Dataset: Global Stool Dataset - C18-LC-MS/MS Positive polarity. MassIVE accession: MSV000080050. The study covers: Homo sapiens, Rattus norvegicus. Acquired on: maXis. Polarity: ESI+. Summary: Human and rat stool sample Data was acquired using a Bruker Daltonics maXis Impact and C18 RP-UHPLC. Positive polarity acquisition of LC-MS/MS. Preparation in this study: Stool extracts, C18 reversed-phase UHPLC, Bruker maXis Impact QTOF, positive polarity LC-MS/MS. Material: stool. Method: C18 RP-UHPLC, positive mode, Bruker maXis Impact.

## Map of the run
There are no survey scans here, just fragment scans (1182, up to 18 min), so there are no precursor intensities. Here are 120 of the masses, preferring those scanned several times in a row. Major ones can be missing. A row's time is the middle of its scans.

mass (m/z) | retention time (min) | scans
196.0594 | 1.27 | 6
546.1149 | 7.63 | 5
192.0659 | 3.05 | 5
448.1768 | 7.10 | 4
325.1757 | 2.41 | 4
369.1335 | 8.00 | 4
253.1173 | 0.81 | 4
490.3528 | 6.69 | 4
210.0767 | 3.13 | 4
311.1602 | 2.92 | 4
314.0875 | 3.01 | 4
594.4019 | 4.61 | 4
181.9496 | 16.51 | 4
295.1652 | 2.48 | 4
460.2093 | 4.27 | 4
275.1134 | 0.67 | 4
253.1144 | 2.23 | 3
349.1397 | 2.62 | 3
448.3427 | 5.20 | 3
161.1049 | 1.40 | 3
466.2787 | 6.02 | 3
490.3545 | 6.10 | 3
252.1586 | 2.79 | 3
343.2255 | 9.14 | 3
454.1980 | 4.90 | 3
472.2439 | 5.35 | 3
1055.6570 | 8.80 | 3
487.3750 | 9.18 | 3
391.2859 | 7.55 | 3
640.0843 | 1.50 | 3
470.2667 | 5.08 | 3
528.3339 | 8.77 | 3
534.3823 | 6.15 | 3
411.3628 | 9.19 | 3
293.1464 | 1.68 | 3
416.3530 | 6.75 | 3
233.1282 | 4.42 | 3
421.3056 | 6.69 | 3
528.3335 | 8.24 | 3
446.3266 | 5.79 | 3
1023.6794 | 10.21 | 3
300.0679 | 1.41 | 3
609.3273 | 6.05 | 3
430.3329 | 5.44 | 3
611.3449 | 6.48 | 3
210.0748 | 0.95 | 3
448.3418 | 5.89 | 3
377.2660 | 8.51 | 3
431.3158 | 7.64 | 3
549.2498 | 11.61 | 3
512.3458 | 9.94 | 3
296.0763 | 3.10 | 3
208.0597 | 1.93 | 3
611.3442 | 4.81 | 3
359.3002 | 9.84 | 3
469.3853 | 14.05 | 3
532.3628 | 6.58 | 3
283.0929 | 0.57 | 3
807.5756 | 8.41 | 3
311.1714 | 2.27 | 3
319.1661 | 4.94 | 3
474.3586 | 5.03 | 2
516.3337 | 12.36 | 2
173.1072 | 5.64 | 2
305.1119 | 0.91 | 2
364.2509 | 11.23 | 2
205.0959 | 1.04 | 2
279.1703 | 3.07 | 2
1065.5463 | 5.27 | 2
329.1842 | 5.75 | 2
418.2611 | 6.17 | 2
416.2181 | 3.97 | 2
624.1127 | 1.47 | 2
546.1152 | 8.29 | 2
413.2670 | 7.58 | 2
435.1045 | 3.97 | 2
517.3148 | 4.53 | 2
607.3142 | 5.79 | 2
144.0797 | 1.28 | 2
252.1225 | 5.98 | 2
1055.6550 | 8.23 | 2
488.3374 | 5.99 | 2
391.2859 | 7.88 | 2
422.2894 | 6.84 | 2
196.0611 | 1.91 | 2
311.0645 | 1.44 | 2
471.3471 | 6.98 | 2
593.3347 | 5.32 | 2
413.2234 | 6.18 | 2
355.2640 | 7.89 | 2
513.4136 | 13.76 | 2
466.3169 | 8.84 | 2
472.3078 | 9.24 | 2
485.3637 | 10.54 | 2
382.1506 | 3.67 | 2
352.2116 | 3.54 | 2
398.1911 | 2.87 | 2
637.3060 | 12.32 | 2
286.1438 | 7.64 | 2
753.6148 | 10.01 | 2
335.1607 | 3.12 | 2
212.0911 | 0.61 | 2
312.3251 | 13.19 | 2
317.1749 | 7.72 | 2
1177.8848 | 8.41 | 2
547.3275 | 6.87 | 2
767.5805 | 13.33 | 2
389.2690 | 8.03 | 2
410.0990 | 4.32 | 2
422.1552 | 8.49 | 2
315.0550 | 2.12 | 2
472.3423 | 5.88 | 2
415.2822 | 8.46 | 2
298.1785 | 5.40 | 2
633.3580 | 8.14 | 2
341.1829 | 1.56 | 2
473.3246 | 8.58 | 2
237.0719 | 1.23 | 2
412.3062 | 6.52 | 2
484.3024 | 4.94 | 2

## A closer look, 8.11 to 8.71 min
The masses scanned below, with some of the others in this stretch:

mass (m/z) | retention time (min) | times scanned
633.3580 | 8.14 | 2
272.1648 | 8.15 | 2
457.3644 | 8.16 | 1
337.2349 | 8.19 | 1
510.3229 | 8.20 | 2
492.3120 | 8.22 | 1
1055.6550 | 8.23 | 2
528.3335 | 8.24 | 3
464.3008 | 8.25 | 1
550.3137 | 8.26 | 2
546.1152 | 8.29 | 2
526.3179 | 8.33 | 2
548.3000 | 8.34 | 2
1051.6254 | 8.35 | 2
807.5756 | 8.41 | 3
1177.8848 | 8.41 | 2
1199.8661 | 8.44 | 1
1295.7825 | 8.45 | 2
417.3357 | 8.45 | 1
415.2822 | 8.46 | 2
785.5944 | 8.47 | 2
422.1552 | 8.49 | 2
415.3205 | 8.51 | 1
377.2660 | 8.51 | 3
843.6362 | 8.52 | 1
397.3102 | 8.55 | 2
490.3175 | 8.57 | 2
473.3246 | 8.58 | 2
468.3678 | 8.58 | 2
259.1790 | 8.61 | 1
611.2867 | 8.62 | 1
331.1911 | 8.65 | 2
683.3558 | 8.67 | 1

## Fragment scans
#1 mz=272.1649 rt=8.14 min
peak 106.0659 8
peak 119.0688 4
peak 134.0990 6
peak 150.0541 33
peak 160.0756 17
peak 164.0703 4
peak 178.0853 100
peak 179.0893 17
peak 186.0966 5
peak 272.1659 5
C17H22NO2+; most likely C17H21NO2 as [M+H]+. No structure assigned. (p = 0.93).
Assigned peaks:
  106.0659 C7H8N+
  150.0541 C8H8NO2+
  160.0756 C10H10NO+
  164.0703 C9H10NO2+
  178.0853 C10H12NO2+ (C7H10 lost)
  272.1659 C17H22NO2+ precursor
Possible structures for C17H21NO2 [M+H]+ (probability):
  ethyl 4-(2-bicyclo[2.2.1]hept-5-enylmethylamino)benzoate, CCOC(=O)c1ccc(NCC2CC3C=CC2C3)cc1 (32%)
  ethyl 3-(2-bicyclo[2.2.1]hept-5-enylmethylamino)benzoate, CCOC(=O)c1cccc(NCC2CC3C=CC2C3)c1 (4%)
  none of these (64%)

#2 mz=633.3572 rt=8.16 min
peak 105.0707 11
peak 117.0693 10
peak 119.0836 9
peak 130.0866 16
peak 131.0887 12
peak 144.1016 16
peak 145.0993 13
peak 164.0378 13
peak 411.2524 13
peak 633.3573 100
Fragments with one fitting formula: 117.0693 C9H9+, 105.0707 C8H9+.

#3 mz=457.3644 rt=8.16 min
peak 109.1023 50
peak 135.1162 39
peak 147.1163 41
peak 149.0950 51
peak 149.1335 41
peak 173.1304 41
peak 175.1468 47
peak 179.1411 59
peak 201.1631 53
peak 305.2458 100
Ion formula probably C30H49O3+.

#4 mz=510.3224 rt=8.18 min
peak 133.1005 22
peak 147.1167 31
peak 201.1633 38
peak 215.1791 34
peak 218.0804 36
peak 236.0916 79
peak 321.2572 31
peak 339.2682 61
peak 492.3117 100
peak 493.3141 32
Ion formula probably C31H44NO5+. (p = 0.70).
Assigned peaks:
  133.1005 C10H13+
  147.1167 C11H15+
  201.1633 C15H21+
  215.1791 C16H23+
  218.0804 C12H12NO3+
  236.0916 C12H14NO4+
  321.2572 C24H33+
  339.2682 C24H35O+
  492.3117 C31H42NO4+ (H2O lost)

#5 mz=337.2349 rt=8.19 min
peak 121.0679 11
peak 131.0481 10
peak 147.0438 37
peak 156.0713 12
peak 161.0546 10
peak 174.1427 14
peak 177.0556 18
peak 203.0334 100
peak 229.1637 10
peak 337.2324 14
Ion formula probably C20H33O4+. This scan alone may not settle the call. Some main peaks are unassigned, so the spectrum may be mixed.

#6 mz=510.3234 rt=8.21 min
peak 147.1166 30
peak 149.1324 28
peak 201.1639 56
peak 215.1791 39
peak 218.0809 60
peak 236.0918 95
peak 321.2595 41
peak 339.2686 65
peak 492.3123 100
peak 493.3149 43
Ion formula probably C31H44NO5+. (p = 0.70).
Assigned peaks:
  147.1166 C11H15+
  149.1324 C11H17+
  201.1639 C15H21+
  215.1791 C16H23+
  218.0809 C12H12NO3+
  236.0918 C12H14NO4+
  321.2595 C24H33+
  339.2686 C24H35O+
  492.3123 C31H42NO4+ (H2O lost)

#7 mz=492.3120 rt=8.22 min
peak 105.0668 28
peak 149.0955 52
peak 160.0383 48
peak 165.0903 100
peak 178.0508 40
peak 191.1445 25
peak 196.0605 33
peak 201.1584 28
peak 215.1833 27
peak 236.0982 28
Unknown.

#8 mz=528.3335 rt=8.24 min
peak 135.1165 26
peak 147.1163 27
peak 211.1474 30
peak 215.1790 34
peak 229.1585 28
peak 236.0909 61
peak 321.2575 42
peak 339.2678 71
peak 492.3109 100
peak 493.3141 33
C31H46NO6+; most likely C31H45NO6 as [M+H]+. No structure assigned. (p = 0.98). Likely class: Steroids and steroid derivatives.
Assigned peaks:
  135.1165 C10H15+
  147.1163 C11H15+
  211.1474 C16H19+
  215.1790 C16H23+
  229.1585 C16H21O+
  236.0909 C12H14NO4+
  321.2575 C24H33+
  339.2678 C24H35O+
  492.3109 C31H42NO4+ (2 H2O lost)
Possible structures for C31H45NO6 [M+H]+ (probability):
  CC(CCC(=O)Nc1ccc(O)c(C(=O)O)c1)C1CCC2C3CCC4CC(O)CCC4(C)C3CC(O)C12C (in silico) (18%)
  CC(CCC(=O)Nc1ccc(O)c(C(=O)O)c1)C1CCC2C3C(O)CC4CC(O)CCC4(C)C3CCC12C (6%)
  none of these (76%)

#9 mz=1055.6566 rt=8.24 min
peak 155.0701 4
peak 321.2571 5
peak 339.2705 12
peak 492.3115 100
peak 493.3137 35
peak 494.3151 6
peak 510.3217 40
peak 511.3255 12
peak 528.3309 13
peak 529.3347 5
Appears at about the same time as scan 8, and together they fit one molecule, C31H45NO6, as [M+H]+ there and [2M+H]+ here. That would make the ion C62H91N2O12+.
Assigned peaks:
  155.0701 C8H11O3+
  321.2571 C24H33+
  510.3217 C31H44NO5+

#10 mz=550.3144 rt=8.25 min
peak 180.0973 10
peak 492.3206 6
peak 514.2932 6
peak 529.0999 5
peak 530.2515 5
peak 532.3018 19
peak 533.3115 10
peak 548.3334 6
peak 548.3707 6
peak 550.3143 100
Elutes with scan 8, and together they fit one molecule, C31H45NO6, as [M+H]+ there and [M+Na]+ here. So this ion is probably C31H45NNaO6+.
Assigned peaks:
  532.3018 C31H43NNaO5+ (H2O lost)
  550.3143 C31H45NNaO6+ precursor

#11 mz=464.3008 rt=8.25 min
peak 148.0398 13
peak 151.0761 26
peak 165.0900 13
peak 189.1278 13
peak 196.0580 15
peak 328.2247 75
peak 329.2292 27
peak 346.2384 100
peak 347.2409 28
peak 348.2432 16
Ion formula probably C26H42NO6+. (p = 0.61).
Assigned peaks:
  148.0398 C8H6NO2+
  151.0761 C9H11O2+
  165.0900 C10H13O2+
  189.1278 C13H17O+
  328.2247 C21H30NO2+
  346.2384 C21H32NO3+

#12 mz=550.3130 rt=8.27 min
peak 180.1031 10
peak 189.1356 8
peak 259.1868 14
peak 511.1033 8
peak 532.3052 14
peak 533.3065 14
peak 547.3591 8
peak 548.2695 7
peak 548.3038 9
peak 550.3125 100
Comes out with scan 8, and together they fit one molecule, C31H45NO6, as [M+H]+ there and [M+Na]+ here. The ion is then C31H45NNaO6+.

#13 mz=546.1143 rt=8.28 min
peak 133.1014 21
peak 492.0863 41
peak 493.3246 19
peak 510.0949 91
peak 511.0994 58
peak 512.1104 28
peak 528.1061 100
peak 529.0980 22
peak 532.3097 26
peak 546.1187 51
Precursor loses 2 H2O to 510.0949. Fragments with one fitting formula: 133.1014 C10H13+. Ranked ion formulas (unconfirmed): C28H24N3O5S2+ 0.09.

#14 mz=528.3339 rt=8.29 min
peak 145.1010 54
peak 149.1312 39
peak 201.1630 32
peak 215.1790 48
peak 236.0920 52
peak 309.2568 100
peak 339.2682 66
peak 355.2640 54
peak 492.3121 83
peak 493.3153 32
Ion formula C31H46NO6+; adduct and structure open. (p = 0.91).
Assigned peaks:
  145.1010 C11H13+
  149.1312 C11H17+
  201.1630 C15H21+
  215.1790 C16H23+
  236.0920 C12H14NO4+
  309.2568 C23H33+
  339.2682 C24H35O+
  355.2640 C24H35O2+
  492.3121 C31H42NO4+ (2 H2O lost)

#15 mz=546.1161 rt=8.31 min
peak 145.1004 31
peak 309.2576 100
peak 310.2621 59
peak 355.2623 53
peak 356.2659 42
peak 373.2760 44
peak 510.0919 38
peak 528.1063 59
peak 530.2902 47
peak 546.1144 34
Ion formula probably C27H20N3O10+. This scan alone may not settle the call. Some main peaks are unassigned, so the spectrum may be mixed.

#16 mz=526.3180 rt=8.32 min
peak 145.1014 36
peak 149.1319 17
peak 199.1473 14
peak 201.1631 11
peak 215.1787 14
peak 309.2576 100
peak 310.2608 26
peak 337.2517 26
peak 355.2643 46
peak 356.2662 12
Fragments with one fitting formula: 149.1319 C11H17+, 145.1014 C11H13+. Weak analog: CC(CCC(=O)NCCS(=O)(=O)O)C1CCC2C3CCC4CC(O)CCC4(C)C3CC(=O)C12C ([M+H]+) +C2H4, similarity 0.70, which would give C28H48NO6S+.

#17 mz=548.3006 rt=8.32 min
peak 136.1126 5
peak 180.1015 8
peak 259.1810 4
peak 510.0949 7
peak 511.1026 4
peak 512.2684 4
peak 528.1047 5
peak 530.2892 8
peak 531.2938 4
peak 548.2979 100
Precursor loses H2O to 530.2892. Fragments with one fitting formula: 136.1126 C9H14N+.

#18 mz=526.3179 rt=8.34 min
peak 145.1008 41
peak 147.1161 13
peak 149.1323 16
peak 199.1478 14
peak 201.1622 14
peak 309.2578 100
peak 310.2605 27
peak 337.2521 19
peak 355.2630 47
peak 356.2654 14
Fragments with one fitting formula: 149.1323 C11H17+, 147.1161 C11H15+, 145.1008 C11H13+. Ranked ion formulas (unconfirmed): C26H49NNaO6S+ 0.09. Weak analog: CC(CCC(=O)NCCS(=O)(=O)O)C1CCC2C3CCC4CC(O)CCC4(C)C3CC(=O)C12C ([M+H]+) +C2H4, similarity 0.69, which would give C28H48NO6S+.

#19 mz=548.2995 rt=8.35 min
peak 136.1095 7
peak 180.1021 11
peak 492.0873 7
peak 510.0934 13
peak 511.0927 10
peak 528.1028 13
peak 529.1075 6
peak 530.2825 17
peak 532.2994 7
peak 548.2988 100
Unknown.

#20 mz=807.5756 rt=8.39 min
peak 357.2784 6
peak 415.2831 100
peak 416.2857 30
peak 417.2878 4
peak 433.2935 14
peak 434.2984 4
Ion formula C48H80NaO8+; adduct and structure open. (p = 0.97)

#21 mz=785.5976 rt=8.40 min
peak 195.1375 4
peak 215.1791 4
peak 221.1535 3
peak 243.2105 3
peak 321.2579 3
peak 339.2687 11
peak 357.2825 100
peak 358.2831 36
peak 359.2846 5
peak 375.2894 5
Ion formula C48H81O8+; adduct and structure open. Some main peaks are unassigned, so the spectrum may be mixed.

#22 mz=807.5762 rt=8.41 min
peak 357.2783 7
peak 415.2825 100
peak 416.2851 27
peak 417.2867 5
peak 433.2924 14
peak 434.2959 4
Ion formula C48H80NaO8+; adduct and structure open. (p = 0.97) Likely class: Steroids and steroid derivatives.

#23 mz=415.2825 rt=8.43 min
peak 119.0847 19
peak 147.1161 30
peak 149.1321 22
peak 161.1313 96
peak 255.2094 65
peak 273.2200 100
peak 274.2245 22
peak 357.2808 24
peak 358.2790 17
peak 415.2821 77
C24H40NaO4+; most likely C24H40O4 as [M+Na]+. No structure assigned. (p = 0.75).
Assigned peaks:
  119.0847 C9H11+
  147.1161 C11H15+
  149.1321 C11H17+
  161.1313 C12H17+
  357.2808 C24H37O2+
  415.2821 C24H40NaO4+ precursor
Possible structures for C24H40O4 [M+Na]+ (probability):
  Deoxycholic acid, CC(CCC(=O)O)C1CCC2C3CCC4CC(O)CCC4(C)C3CC(O)C12C (8%)
  CC(CCC(=O)O)C1CCC2C3CCC4CC(O)CCC4(C)C3C(O)CC12C (6%)
  Avideoxycholic acid, CC(CCC(=O)O)C1C(O)CC2C3CCC4CC(O)CCC4(C)C3CCC21C (4%)
  Isodeoxycholic acid, CC(CCC(=O)O)C1CCC2C3C(O)CC4CCCCC4(C)C3CC(O)C12C (4%)
  ChenoDeoxyCholic acid, CC(CCC(=O)O)C1CCC2C3C(O)CC4CC(O)CCC4(C)C3CCC12C (3%)
  none of these (75%)

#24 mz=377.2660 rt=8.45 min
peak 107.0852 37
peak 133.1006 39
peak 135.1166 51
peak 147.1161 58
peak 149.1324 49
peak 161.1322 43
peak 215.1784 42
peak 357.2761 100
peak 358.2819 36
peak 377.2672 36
Ion formula probably C23H37O4+. (p = 0.79).
Assigned peaks:
  107.0852 C8H11+
  133.1006 C10H13+
  135.1166 C10H15+
  147.1161 C11H15+
  149.1324 C11H17+
  161.1322 C12H17+
  215.1784 C16H23+
  377.2672 C23H37O4+ precursor

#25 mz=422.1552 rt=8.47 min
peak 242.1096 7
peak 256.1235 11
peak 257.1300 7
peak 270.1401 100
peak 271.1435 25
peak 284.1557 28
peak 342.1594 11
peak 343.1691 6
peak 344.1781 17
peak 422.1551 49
Tentatively CC(C)c1nc(N(C)S(C)(=O)=O)nc(-c2ccc(F)cc2)c1C=CC1OCCO1 or a related isomer (C20H24FN3O4S, [M+H]+). (p = 0.52).
Assigned peaks:
  256.1235 C15H15FN3+
  270.1401 C16H17FN3+
  284.1557 C17H19FN3+
  342.1594 C19H21FN3O2+ (CH4O2S lost)
  344.1781 C19H23FN3O2+ (CH2O2S lost)
  422.1551 C20H25FN3O4S+ precursor

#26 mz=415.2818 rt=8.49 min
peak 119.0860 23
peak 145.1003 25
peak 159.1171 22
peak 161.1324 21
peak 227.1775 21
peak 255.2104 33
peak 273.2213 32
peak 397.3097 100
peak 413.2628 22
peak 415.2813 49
Ion formula C24H40NaO4+; adduct and structure open. (p = 1.00).
Assigned peaks:
  119.0860 C9H11+
  145.1003 C11H13+
  159.1171 C12H15+
  161.1324 C12H17+
  255.2104 C19H27+
  273.2213 C19H29O+
  415.2813 C24H40NaO4+ precursor

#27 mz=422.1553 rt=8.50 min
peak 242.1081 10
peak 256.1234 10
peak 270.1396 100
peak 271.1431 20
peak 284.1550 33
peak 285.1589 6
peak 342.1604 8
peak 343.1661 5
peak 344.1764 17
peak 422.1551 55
Tentatively CC(C)c1nc(N(C)S(C)(=O)=O)nc(-c2ccc(F)cc2)c1C=CC1OCCO1 or a related isomer (C20H24FN3O4S, [M+H]+). (p = 0.52).
Assigned peaks:
  242.1081 C14H13FN3+
  256.1234 C15H15FN3+
  270.1396 C16H17FN3+
  284.1550 C17H19FN3+
  343.1661 C19H23N2O4+ (CH2FNS lost)
  344.1764 C19H23FN3O2+ (CH2O2S lost)
  422.1551 C20H25FN3O4S+ precursor

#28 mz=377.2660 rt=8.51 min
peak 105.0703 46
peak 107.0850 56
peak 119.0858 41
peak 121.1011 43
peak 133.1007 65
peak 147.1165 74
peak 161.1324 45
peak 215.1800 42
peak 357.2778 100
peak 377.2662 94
Ion formula probably C23H37O4+. (p = 0.79).
Assigned peaks:
  105.0703 C8H9+
  107.0850 C8H11+
  119.0858 C9H11+
  121.1011 C9H13+
  133.1007 C10H13+
  147.1165 C11H15+
  161.1324 C12H17+
  215.1800 C16H23+
  377.2662 C23H37O4+ precursor

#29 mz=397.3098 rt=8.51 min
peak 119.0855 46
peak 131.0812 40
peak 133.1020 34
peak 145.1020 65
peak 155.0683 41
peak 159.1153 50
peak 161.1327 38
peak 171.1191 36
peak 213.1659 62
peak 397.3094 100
Ion formula C27H41O2+; adduct and structure open.

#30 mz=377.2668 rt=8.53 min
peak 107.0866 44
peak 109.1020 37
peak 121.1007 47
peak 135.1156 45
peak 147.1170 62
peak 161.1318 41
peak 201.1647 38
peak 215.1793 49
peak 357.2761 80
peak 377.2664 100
Ion formula probably C23H37O4+. (p = 0.79).
Assigned peaks:
  107.0866 C8H11+
  109.1020 C8H13+
  121.1007 C9H13+
  135.1156 C10H15+
  147.1170 C11H15+
  161.1318 C12H17+
  201.1647 C15H21+
  215.1793 C16H23+
  377.2664 C23H37O4+ precursor

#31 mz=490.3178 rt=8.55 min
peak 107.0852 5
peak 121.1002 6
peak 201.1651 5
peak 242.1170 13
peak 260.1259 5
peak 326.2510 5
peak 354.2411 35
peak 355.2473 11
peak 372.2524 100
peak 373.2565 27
C28H44NO6+; most likely C28H43NO6 as [M+H]+. No structure assigned. (p = 0.80).
Assigned peaks:
  107.0852 C8H11+
  121.1002 C9H13+
  242.1170 C15H16NO2+
  260.1259 C15H18NO3+
  354.2411 C23H32NO2+
  372.2524 C23H34NO3+

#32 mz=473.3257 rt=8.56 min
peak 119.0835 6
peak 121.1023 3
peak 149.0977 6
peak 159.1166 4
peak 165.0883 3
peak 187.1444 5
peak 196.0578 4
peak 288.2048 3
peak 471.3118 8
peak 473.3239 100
Ion formula C27H46NaO5+; adduct and structure open. This ion alone may not settle the call.

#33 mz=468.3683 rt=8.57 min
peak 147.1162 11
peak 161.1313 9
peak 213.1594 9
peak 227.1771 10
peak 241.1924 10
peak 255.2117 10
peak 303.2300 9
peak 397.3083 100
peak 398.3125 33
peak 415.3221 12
Likely trihydroxycholestanoic acid, CC(CCCC(C)C1CCC2C3C(O)CC4CC(O)CCC4(C)C3CC(O)C12C)C(=O)O (C27H46O5, [M+NH4]+). (p = 0.75).
Assigned peaks:
  147.1162 C11H15+
  161.1313 C12H17+
  227.1771 C17H23+
  255.2117 C19H27+
  397.3083 C27H41O2+
  415.3221 C27H43O3+ (2 H2O + NH3 lost)
Possible structures for C27H46O5 [M+NH4]+ (probability):
  trihydroxycholestanoic acid, CC(CCCC(C)C1CCC2C3C(O)CC4CC(O)CCC4(C)C3CC(O)C12C)C(=O)O (75%)
  CC(CCCC(C)C1CC(O)C2C3C(O)CC4CC(O)CCC4(C)C3CCC12C)C(=O)O (3%)
  none of these (22%)

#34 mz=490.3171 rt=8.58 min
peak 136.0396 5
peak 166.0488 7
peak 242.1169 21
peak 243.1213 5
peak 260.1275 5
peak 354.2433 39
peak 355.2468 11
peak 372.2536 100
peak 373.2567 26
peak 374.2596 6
C28H44NO6+; most likely C28H43NO6 as [M+H]+. No structure assigned. (p = 0.81).
Assigned peaks:
  136.0396 C7H6NO2+
  166.0488 C8H8NO3+
  242.1169 C15H16NO2+
  260.1275 C15H18NO3+
  354.2433 C23H32NO2+
  372.2536 C23H34NO3+

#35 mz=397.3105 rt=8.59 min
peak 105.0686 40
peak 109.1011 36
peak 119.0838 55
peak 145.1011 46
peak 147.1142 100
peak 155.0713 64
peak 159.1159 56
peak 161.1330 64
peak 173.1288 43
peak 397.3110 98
Ion formula probably C27H41O2+.

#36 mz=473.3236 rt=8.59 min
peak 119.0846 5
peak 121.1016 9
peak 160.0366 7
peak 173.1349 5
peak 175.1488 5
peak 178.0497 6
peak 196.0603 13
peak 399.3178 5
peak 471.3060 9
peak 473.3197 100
Appears at about the same time as scan 33, and the two masses fit one molecule, C27H46O5, as [M+NH4]+ there and [M+Na]+ here. That would make the ion C27H46NaO5+.

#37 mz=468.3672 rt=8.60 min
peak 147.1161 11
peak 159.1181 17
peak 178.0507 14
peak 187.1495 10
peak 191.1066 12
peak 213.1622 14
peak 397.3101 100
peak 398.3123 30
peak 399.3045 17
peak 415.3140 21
C27H50NO5+; most likely C27H46O5 as [M+NH4]+. No structure assigned. (p = 0.98).
Assigned peaks:
  147.1161 C11H15+
  178.0507 C9H8NO3+
  191.1066 C12H15O2+
  213.1622 C16H21+
  397.3101 C27H41O2+
Possible structures for C27H46O5 [M+NH4]+ (probability):
  CCC1C(O)C2C(CC(O)C3(C)C(C(C)CC(C)C(=O)O)CCC23)C2(C)CCC(O)CC12 (8%)
  trihydroxycholestanoic acid, CC(CCCC(C)C1CCC2C3C(O)CC4CC(O)CCC4(C)C3CC(O)C12C)C(=O)O (7%)
  1beta,3alpha,7alpha-trihydroxy-5beta-cholestan-26-oic acid, CC(CCCC(C)C1CCC2C3C(O)CC4CC(O)CC(O)C4(C)C3CCC12C)C(=O)O (4%)
  CCCC1C(O)C2C(CC(O)C3(C)C(C(C)CCC(=O)O)CCC23)C2(C)CCC(O)CC12 (4%)
  CC(CCCC(C)C1CC(O)C2C3C(O)CC4CC(O)CCC4(C)C3CCC12C)C(=O)O (3%)
  none of these (74%)

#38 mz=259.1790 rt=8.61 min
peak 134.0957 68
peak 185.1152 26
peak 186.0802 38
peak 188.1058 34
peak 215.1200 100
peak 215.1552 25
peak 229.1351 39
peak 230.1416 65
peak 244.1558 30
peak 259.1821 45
Ion formula C16H23N2O+; adduct and structure open. This scan alone may not settle the call.

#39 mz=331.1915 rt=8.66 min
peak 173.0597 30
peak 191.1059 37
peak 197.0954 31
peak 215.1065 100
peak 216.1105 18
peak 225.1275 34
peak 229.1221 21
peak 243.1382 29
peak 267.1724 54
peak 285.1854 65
Putatively carnosol (C20H26O4, [M+H]+): CC(C)c1cc2c(c(O)c1O)C13CCCC(C)(C)C1CC2OC3=O.
Assigned peaks:
  173.0597 C11H9O2+
  191.1059 C12H15O2+
  197.0954 C14H13O+
  215.1065 C14H15O2+
  225.1275 C16H17O+
  229.1221 C15H17O2+
  243.1382 C16H19O2+ (C4H8O2 lost)
  267.1724 C19H23O+ (CH2O2 + H2O lost)
  285.1854 C19H25O2+ (CH2O2 lost)

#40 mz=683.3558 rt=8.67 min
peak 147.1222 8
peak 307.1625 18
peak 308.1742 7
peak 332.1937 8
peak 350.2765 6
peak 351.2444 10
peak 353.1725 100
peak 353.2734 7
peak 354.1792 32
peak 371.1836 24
Elutes with scan 39, and the two masses fit one molecule, C20H26O4, as [M+H]+ there and [2M+Na]+ here. So this ion is probably C40H52NaO8+.

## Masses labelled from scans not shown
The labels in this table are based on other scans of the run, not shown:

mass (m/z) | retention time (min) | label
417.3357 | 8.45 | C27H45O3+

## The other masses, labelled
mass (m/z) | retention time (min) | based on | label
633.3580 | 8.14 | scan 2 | unassigned
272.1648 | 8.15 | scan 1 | probably C17H21NO2 [M+H]+
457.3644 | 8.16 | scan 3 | tentatively C30H49O3+
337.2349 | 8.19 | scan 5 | tentatively C20H33O4+ (the spectrum may be mixed)
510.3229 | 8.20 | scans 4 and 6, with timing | probably [M+H-H2O]+ of the molecule that gives 528.3335 (C31H45NO6)
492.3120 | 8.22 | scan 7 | unassigned
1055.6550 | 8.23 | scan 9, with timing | probably [2M+H]+ of the molecule that gives 528.3335 (C31H45NO6)
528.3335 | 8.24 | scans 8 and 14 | probably C31H45NO6 [M+H]+
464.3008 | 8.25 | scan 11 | tentatively C26H42NO6+
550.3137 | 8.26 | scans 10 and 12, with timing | probably [M+Na]+ of the molecule that gives 528.3335 (C31H45NO6)
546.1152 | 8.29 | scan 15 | tentatively C27H20N3O10+ (the spectrum may be mixed)
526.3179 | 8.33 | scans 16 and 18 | unassigned
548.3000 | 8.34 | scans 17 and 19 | unassigned
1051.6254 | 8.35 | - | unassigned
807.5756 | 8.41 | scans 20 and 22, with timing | probably [2M+Na]+ of the molecule that gives 415.2822 (C24H40O4)
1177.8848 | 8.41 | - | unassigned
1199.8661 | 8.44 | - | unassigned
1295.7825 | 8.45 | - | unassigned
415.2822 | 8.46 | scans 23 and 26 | probably C24H40O4 [M+Na]+
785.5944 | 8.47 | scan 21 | probably C48H81O8+ (the spectrum may be mixed)
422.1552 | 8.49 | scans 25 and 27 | tentatively CC(C)c1nc(N(C)S(C)(=O)=O)nc(-c2ccc(F)cc2)c1C=CC1OCCO1 or an isomer, C20H24FN3O4S [M+H]+
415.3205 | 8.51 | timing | probably [M+H-2H2O]+ of the molecule that gives 468.3678 (likely trihydroxycholestanoic acid)
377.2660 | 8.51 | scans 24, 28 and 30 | tentatively C23H37O4+
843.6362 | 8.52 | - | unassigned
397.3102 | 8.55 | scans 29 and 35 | probably C27H41O2+
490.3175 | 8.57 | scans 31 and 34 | probably C28H43NO6 [M+H]+
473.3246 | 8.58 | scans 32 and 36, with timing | probably [M+Na]+ of the molecule that gives 468.3678 (likely trihydroxycholestanoic acid)
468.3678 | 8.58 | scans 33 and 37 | likely trihydroxycholestanoic acid, C27H46O5 [M+NH4]+
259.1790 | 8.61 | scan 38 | probably C16H23N2O+
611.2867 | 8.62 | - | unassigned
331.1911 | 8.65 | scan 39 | putatively carnosol, C20H26O4 [M+H]+
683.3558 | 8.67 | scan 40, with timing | probably [2M+Na]+ of the molecule that gives 331.1911 (putatively carnosol)

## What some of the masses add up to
- At 8.24 min, 4 masses probably come from one molecule, C31H45NO6: 528.3335 [M+H]+, 550.3137 [M+Na]+, 510.3229 [M+H-H2O]+ and 1055.6550 [2M+H]+.
- At 8.46 min, 2 masses probably come from one molecule, C24H40O4: 415.2822 [M+Na]+ and 807.5756 [2M+Na]+.
- At 8.58 min, 3 masses probably come from one molecule, likely trihydroxycholestanoic acid (C27H46O5): 468.3678 [M+NH4]+, 473.3246 [M+Na]+ and 415.3205 [M+H-2H2O]+.
- At 8.65 min, 2 masses probably come from one molecule, putatively carnosol (C20H26O4): 331.1911 [M+H]+ and 683.3558 [2M+Na]+.